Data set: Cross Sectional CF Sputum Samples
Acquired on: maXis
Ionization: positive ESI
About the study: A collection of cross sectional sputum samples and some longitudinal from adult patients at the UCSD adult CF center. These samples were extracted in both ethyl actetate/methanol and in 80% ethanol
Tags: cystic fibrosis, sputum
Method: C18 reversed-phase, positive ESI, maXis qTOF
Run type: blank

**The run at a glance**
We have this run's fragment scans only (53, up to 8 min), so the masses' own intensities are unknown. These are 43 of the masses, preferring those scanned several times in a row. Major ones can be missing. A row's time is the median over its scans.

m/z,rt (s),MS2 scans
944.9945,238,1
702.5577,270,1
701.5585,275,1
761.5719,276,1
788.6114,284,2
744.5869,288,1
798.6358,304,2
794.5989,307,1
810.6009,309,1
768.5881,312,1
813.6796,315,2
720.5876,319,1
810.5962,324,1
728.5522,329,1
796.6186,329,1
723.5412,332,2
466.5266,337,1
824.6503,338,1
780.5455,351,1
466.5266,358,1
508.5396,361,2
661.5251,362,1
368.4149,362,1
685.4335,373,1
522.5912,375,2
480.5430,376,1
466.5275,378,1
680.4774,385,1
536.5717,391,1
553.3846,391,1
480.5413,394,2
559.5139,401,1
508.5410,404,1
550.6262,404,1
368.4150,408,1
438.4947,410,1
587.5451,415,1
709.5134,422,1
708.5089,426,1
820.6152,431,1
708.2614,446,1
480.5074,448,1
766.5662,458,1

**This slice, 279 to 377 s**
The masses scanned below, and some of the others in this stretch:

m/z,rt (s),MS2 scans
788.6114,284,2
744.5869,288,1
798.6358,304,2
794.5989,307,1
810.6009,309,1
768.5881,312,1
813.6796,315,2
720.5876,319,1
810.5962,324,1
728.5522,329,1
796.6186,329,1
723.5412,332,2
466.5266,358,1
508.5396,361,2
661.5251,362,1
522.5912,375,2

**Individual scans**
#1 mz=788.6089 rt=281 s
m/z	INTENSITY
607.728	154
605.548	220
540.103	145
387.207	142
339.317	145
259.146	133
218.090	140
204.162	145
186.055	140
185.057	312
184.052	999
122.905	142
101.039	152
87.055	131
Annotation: Fragments with one fitting formula: 101.039 C8H5+, 87.055 C3H7N2O+. Formula: undetermined. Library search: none.

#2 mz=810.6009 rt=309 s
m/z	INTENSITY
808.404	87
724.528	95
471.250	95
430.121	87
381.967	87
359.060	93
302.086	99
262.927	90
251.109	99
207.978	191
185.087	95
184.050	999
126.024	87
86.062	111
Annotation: Tentatively the lipid PC 38:4 (C46H85NO8P, [M]+). Confidence 0.56.
Peak formulas, by exact mass: 724.528 = C41H75NO7P+ | 471.250 = C24H40O7P+

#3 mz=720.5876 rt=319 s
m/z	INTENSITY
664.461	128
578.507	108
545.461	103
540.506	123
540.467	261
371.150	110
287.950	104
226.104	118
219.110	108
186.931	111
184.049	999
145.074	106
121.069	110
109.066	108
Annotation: Tentatively the lipid PC O-32:0 (C40H82NO7P, [M+H]+). Confidence 0.56.

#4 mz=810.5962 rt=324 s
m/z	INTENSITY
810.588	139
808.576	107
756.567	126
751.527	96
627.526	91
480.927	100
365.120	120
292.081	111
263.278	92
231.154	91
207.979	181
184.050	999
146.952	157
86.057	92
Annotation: Ion formula probably C46H85NO8P+. A better scan would help confirm this. Confidence 0.67.
Peak formulas, by exact mass: 756.567 = C46H79NO5P+ | 751.527 = C43H76O8P+

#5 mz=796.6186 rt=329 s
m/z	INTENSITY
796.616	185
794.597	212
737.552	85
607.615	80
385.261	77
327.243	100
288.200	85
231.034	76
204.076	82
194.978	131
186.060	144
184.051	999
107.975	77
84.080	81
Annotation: Fragments with one fitting formula: 84.080 C5H10N+. Formula: undetermined. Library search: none.

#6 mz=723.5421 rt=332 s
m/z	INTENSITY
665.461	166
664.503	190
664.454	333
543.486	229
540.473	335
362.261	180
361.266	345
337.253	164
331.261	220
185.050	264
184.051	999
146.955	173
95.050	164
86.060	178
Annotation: Fragments with one fitting formula: 95.050 C6H7O+, 86.060 C4H8NO+. Formula: undetermined. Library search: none.

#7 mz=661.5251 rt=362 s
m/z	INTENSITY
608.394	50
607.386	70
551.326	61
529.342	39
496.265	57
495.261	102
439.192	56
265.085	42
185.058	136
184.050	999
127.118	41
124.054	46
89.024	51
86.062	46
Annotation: Fragments with one fitting formula: 89.024 C3H5O3+. Tentative formulas, best first: C36H74N2O6P+ 0.10. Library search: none.

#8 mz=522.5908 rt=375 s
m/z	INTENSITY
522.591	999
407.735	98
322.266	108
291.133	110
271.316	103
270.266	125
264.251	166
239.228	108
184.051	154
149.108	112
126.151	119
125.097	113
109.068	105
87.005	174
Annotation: Fragments with one fitting formula: 125.097 C8H13O+. Formula: undetermined. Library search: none.

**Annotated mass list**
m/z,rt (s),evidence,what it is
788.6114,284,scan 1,unassigned
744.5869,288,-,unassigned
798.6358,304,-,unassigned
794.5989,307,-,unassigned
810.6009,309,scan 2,"tentatively PC 38:4, C46H85NO8P [M]+"
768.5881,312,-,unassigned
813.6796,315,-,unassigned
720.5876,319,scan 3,"tentatively PC O-32:0, C40H82NO7P [M+H]+"
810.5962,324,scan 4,tentatively C46H85NO8P+
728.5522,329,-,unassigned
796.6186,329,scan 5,unassigned
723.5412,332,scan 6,unassigned
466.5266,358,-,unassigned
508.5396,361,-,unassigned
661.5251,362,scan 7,unassigned
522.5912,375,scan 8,unassigned